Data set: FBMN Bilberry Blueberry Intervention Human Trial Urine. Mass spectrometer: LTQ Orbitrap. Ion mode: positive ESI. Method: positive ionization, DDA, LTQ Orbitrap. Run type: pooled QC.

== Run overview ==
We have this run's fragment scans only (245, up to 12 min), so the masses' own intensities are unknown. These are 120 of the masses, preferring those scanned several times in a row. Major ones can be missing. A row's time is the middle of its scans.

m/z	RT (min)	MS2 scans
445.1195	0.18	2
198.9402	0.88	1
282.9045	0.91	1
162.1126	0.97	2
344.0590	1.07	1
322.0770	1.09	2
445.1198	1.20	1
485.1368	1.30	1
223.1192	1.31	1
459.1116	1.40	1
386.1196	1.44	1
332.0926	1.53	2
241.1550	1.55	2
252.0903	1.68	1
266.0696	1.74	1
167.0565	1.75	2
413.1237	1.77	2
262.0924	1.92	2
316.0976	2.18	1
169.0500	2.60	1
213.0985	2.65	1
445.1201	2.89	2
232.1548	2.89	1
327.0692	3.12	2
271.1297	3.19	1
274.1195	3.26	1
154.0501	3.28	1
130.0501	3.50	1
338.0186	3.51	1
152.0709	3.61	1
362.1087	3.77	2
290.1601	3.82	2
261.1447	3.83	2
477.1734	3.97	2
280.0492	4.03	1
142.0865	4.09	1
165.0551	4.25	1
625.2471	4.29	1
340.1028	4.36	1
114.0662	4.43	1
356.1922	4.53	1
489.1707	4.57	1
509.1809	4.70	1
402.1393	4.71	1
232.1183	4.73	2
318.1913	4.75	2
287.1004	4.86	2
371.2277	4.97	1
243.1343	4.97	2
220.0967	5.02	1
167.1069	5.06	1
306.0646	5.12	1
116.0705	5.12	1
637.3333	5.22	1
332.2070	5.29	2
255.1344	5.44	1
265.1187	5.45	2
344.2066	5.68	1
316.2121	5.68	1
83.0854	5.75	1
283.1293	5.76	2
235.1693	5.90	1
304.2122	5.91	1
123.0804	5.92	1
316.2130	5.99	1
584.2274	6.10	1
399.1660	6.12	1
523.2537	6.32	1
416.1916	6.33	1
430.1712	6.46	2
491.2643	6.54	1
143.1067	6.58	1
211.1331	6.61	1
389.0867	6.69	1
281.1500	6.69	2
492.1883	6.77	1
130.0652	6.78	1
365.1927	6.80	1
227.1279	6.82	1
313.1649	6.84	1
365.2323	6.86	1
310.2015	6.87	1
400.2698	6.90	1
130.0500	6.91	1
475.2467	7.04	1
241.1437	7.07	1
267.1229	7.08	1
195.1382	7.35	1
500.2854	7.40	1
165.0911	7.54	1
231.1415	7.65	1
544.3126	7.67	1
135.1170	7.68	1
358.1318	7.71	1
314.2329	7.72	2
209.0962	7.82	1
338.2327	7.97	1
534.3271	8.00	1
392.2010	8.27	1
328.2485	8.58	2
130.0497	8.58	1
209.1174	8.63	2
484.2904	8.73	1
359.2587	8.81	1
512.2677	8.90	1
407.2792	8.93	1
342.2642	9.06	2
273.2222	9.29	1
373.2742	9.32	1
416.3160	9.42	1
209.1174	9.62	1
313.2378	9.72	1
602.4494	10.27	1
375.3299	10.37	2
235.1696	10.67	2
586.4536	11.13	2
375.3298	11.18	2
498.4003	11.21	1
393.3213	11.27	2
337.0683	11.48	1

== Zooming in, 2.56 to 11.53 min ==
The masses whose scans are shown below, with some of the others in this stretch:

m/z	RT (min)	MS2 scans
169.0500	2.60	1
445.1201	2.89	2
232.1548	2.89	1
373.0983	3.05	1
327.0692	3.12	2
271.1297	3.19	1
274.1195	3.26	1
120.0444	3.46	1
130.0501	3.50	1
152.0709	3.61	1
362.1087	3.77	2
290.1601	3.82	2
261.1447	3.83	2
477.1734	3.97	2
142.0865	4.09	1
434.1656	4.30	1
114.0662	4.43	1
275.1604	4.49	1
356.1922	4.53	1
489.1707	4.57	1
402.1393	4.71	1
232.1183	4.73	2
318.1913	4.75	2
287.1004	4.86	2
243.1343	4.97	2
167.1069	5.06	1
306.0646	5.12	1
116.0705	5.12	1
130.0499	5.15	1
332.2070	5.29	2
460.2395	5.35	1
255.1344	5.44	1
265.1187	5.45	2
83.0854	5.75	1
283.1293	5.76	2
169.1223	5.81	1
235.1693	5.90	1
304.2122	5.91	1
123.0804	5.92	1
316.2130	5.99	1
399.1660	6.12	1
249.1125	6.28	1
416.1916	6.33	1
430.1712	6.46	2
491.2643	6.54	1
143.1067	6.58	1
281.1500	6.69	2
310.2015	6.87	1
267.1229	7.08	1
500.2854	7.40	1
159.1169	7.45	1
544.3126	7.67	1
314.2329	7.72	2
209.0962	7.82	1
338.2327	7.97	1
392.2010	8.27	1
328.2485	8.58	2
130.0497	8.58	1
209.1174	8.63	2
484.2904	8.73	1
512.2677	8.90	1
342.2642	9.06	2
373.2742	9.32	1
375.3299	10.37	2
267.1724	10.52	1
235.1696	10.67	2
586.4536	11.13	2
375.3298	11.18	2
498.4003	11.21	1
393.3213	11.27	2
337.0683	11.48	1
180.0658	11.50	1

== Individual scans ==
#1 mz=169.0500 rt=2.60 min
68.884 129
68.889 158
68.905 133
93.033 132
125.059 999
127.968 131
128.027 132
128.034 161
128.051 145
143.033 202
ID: Neutral losses: CO2 to 125.059.

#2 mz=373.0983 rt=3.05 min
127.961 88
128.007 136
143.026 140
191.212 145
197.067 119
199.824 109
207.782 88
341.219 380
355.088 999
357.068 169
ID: Neutral losses: H2O to 355.088, C6H8O6 to 197.067.

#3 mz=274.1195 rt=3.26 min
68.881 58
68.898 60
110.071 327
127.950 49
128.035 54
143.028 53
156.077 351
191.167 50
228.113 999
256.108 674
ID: C14H16N3O3+; most likely C14H15N3O3 as [M+H]+. No structure assigned. A better scan would help confirm this.
Peak formulas, by exact mass: 110.071 = C5H8N3+ | 156.077 = C6H10N3O2+ | 228.113 = C13H14N3O+ (loss of CH2O2) | 256.108 = C14H14N3O2+ (loss of H2O)

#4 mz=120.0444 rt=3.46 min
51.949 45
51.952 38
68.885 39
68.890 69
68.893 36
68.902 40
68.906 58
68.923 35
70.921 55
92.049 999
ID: The ion is C7H6NO+.
Peak formulas, by exact mass: 92.049 = C6H6N+ (loss of CO)
Structure candidates, most likely first: 2-Aminobenzoic acid, Nc1ccccc1C(=O)O as [M+H-H2O]+ 0.20 | Phenyl isocyanate, O=C=Nc1ccccc1 as [M+H]+ 0.03 | 4-Hydroxybenzonitrile, N#Cc1ccc(O)cc1 as [M+H]+ 0.03 | not listed 0.74

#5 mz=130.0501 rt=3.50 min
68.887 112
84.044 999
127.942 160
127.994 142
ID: C5H8NO3+; most likely C5H7NO3 as [M+H]+. No structure assigned.
Peak formulas, by exact mass: 84.044 = C4H6NO+ (loss of CH2O2)
Structure candidates for C5H7NO3 [M+H]+, most likely first: Pyroglutamic acid, O=C1CCC(C(=O)O)N1 0.15 | 4-hydroxy-2,3-dihydro-1H-pyrrole-2-carboxylic acid, O=C(O)C1CC(O)=CN1 0.11 | not listed 0.74

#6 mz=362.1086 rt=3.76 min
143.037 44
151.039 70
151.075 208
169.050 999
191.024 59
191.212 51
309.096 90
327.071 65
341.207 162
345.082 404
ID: Tentative composition C14H20NO10+. A better scan would help confirm this.
Peak formulas, by exact mass: 151.039 = C8H7O3+ | 151.075 = C9H11O2+ | 169.050 = C8H9O4+ | 327.071 = C14H15O9+ (loss of H2O + NH3) | 345.082 = C14H17O10+ (loss of NH3)

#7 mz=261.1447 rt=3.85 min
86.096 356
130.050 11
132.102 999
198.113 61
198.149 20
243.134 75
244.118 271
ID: [M+H]+ of C11H20N2O5. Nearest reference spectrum gamma-Glutamylleucine, CC(C)CC(NC(=O)CCC(N)C(=O)O)C(=O)O; the fit is partial, so an isomer is as likely.
Peak formulas, by exact mass: 86.096 = C5H12N+ | 130.050 = C5H8NO3+ | 132.102 = C6H14NO2+ | 198.113 = C10H16NO3+ (loss of CH5NO2) | 243.134 = C11H19N2O4+ (loss of H2O) | 244.118 = C11H18NO5+ (loss of NH3)

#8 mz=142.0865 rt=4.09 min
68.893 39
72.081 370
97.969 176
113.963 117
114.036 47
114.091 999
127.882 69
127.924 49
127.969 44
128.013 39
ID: Tentative composition C7H12NO2+.
Peak formulas, by exact mass: 72.081 = C4H10N+ (loss of C3H2O2) | 114.091 = C6H12NO+ (loss of CO)

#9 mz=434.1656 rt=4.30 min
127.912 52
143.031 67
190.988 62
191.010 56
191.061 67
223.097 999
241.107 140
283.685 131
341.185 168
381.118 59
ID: C18H28NO11+; most likely C18H24O11 as [M+NH4]+. No structure assigned.
Peak formulas, by exact mass: 223.097 = C12H15O4+ | 241.107 = C12H17O5+ | 381.118 = C18H21O9+ (loss of 2 H2O + NH3)

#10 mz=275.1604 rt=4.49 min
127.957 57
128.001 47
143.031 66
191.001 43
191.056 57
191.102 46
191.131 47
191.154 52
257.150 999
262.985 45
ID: Neutral losses: H2O to 257.150. Formula candidates: C12H23N2O5+, score 0.65. The first would be C12H22N2O5 as [M+H]+. If C12H23N2O5+: assigned ions: 257.150 C12H21N2O4+, 191.102 C7H15N2O4+.

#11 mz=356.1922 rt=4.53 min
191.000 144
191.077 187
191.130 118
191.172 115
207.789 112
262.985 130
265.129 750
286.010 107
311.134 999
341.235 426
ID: Neutral losses: C2H7N to 311.134, C3H9NO2 to 265.129.

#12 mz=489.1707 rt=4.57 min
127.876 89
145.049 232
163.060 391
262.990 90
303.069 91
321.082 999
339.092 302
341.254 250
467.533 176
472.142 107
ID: No confident match or formula.

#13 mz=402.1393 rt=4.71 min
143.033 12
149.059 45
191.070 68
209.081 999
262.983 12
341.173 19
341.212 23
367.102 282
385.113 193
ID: C17H24NO10+; most likely C17H20O10 as [M+NH4]+. No structure assigned.
Peak formulas, by exact mass: 149.059 = C9H9O2+ | 191.070 = C11H11O3+ | 209.081 = C11H13O4+ | 367.102 = C17H19O9+ (loss of H2O + NH3) | 385.113 = C17H21O10+ (loss of NH3)

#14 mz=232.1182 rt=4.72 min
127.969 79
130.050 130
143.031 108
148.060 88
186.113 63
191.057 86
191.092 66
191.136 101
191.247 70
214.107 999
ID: The ion is C10H18NO5+.
Peak formulas, by exact mass: 130.050 = C5H8NO3+ | 148.060 = C5H10NO4+ (loss of C5H8O) | 186.113 = C9H16NO3+ (loss of CH2O2) | 214.107 = C10H16NO4+ (loss of H2O)

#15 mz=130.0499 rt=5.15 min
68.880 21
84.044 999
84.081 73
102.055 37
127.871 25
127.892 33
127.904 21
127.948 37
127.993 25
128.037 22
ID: C5H8NO3+; most likely C5H7NO3 as [M+H]+. No structure assigned.
Peak formulas, by exact mass: 84.044 = C4H6NO+ (loss of CH2O2)

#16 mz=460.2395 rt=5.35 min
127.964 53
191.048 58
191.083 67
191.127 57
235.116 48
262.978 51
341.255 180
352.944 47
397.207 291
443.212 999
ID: Neutral losses: NH3 to 443.212.

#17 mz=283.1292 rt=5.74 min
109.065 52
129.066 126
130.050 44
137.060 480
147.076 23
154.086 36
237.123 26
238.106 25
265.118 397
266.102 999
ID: C13H19N2O5+; most likely C13H18N2O5 as [M+H]+. No structure assigned.
Peak formulas, by exact mass: 109.065 = C7H9O+ | 129.066 = C5H9N2O2+ | 130.050 = C5H8NO3+ | 137.060 = C8H9O2+ | 265.118 = C13H17N2O4+ (loss of H2O) | 266.102 = C13H16NO5+ (loss of NH3)

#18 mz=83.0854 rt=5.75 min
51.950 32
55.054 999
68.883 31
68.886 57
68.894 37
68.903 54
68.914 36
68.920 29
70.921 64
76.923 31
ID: The ion is C6H11+.
Peak formulas, by exact mass: 55.054 = C4H7+ (loss of C2H4)

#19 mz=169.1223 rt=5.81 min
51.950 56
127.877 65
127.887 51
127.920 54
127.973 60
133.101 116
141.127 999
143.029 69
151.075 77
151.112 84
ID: C10H17O2+; most likely C10H16O2 as [M+H]+. No structure assigned. A better scan would help confirm this.
Peak formulas, by exact mass: 133.101 = C10H13+ (loss of 2 H2O) | 141.127 = C9H17O+ (loss of CO) | 151.112 = C10H15O+ (loss of H2O)

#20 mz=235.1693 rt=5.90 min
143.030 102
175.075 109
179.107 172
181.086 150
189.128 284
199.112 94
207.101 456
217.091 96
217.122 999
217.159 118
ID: Tentative composition C15H23O2+. Some main peaks are unassigned, so the spectrum may be mixed.

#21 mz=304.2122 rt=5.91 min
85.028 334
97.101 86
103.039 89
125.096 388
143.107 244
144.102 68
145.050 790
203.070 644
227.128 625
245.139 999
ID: The ion is C15H30NO5+.
Peak formulas, by exact mass: 85.028 = C4H5O2+ | 97.101 = C7H13+ | 103.039 = C4H7O3+ | 125.096 = C8H13O+ | 143.107 = C8H15O2+ | 144.102 = C7H14NO2+ | 145.050 = C6H9O4+ | 227.128 = C12H19O4+ | 245.139 = C12H21O5+ (loss of C3H9N)

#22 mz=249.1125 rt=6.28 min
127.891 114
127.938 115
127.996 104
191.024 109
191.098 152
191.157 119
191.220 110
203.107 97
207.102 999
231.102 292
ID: Tentative composition C14H17O4+.
Peak formulas, by exact mass: 203.107 = C13H15O2+ (loss of CH2O2) | 207.102 = C12H15O3+ (loss of C2H2O) | 231.102 = C14H15O3+ (loss of H2O)

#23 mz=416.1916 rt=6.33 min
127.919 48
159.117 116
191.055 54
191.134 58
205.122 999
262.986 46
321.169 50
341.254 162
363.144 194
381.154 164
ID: Tentative composition C19H30NO9+.
Peak formulas, by exact mass: 159.117 = C12H15+ | 191.055 = C7H11O6+ | 205.122 = C13H17O2+ | 321.169 = C18H25O5+ (loss of CH5NO4) | 363.144 = C19H23O7+ (loss of 2 H2O + NH3) | 381.154 = C19H25O8+ (loss of H2O + NH3)

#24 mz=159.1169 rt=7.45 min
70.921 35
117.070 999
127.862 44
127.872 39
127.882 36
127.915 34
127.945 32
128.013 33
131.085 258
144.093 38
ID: Tentative composition C12H15+. This ion alone may not settle the call.
Peak formulas, by exact mass: 117.070 = C9H9+ (loss of C3H6) | 131.085 = C10H11+ (loss of C2H4)

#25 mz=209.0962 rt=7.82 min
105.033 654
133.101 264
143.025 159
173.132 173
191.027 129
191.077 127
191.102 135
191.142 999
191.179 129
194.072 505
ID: Tentative composition C15H13O+. Some main peaks are unassigned, so the spectrum may be mixed.

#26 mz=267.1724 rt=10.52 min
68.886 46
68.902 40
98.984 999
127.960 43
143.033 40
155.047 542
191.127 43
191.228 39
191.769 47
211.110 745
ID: Likely Tributyl phosphate, CCCCOP(=O)(OCCCC)OCCCC (C12H27O4P, [M+H]+).
Peak formulas, by exact mass: 98.984 = H4O4P+ | 155.047 = C4H12O4P+ | 211.110 = C8H20O4P+ (loss of C4H8)
Structure candidates for C12H27O4P [M+H]+, most likely first: Tributyl phosphate, CCCCOP(=O)(OCCCC)OCCCC 0.87 | not listed 0.13

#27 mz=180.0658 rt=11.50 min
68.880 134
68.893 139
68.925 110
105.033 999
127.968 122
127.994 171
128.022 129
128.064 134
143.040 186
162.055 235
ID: Tentative composition C9H10NO3+. Some main peaks are unassigned, so the spectrum may be mixed.

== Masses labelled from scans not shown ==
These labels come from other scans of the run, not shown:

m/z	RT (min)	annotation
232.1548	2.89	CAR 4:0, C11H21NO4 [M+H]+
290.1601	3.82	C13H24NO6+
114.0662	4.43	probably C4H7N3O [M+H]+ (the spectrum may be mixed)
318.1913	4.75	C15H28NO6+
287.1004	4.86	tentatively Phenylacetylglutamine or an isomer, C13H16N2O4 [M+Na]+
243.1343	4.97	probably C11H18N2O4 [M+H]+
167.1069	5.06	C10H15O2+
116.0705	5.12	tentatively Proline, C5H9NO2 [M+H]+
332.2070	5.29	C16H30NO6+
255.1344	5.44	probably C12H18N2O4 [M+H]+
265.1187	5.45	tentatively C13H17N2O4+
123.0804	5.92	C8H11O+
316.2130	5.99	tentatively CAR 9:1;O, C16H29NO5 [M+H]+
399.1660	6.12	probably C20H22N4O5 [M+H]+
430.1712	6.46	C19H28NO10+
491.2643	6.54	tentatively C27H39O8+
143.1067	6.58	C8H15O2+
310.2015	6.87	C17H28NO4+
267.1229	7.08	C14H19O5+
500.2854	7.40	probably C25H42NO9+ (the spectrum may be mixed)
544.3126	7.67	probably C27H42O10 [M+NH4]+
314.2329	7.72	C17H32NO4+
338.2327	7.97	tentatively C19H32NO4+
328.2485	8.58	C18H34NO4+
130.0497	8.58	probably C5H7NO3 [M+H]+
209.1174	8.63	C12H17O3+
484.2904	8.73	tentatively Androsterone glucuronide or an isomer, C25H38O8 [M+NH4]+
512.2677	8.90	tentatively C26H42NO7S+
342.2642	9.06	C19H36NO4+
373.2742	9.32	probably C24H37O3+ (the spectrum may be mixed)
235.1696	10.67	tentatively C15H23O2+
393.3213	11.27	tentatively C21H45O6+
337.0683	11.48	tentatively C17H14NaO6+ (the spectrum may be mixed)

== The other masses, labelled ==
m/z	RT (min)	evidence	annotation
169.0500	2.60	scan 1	no label
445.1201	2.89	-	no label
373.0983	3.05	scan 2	no label
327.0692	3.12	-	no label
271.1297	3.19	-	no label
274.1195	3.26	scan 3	probably C14H15N3O3 [M+H]+
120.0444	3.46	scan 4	C7H6NO+
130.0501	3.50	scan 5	probably C5H7NO3 [M+H]+
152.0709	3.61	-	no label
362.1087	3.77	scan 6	tentatively C14H20NO10+
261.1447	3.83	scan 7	tentatively gamma-Glutamylleucine or an isomer, C11H20N2O5 [M+H]+
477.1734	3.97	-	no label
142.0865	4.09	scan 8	tentatively C7H12NO2+
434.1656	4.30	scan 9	probably C18H24O11 [M+NH4]+
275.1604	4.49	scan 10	no label
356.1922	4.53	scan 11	no label
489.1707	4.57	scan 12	no label
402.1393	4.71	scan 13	probably C17H20O10 [M+NH4]+
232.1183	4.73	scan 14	C10H18NO5+
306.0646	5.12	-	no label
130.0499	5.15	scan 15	probably C5H7NO3 [M+H]+
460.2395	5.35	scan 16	no label
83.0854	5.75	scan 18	C6H11+
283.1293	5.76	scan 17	probably C13H18N2O5 [M+H]+
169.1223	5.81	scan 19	probably C10H16O2 [M+H]+
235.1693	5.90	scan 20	tentatively C15H23O2+ (the spectrum may be mixed)
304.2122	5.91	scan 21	C15H30NO5+
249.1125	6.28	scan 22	tentatively C14H17O4+
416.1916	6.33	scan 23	tentatively C19H30NO9+
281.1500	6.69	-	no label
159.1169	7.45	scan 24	tentatively C12H15+
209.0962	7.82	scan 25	tentatively C15H13O+ (the spectrum may be mixed)
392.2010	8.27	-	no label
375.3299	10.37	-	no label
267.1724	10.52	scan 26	likely Tributyl phosphate, C12H27O4P [M+H]+, usually a lab contaminant
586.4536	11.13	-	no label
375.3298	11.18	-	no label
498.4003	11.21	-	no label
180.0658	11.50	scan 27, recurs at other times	tentatively C9H10NO3+ (the spectrum may be mixed) (perhaps background, or a peak's tail)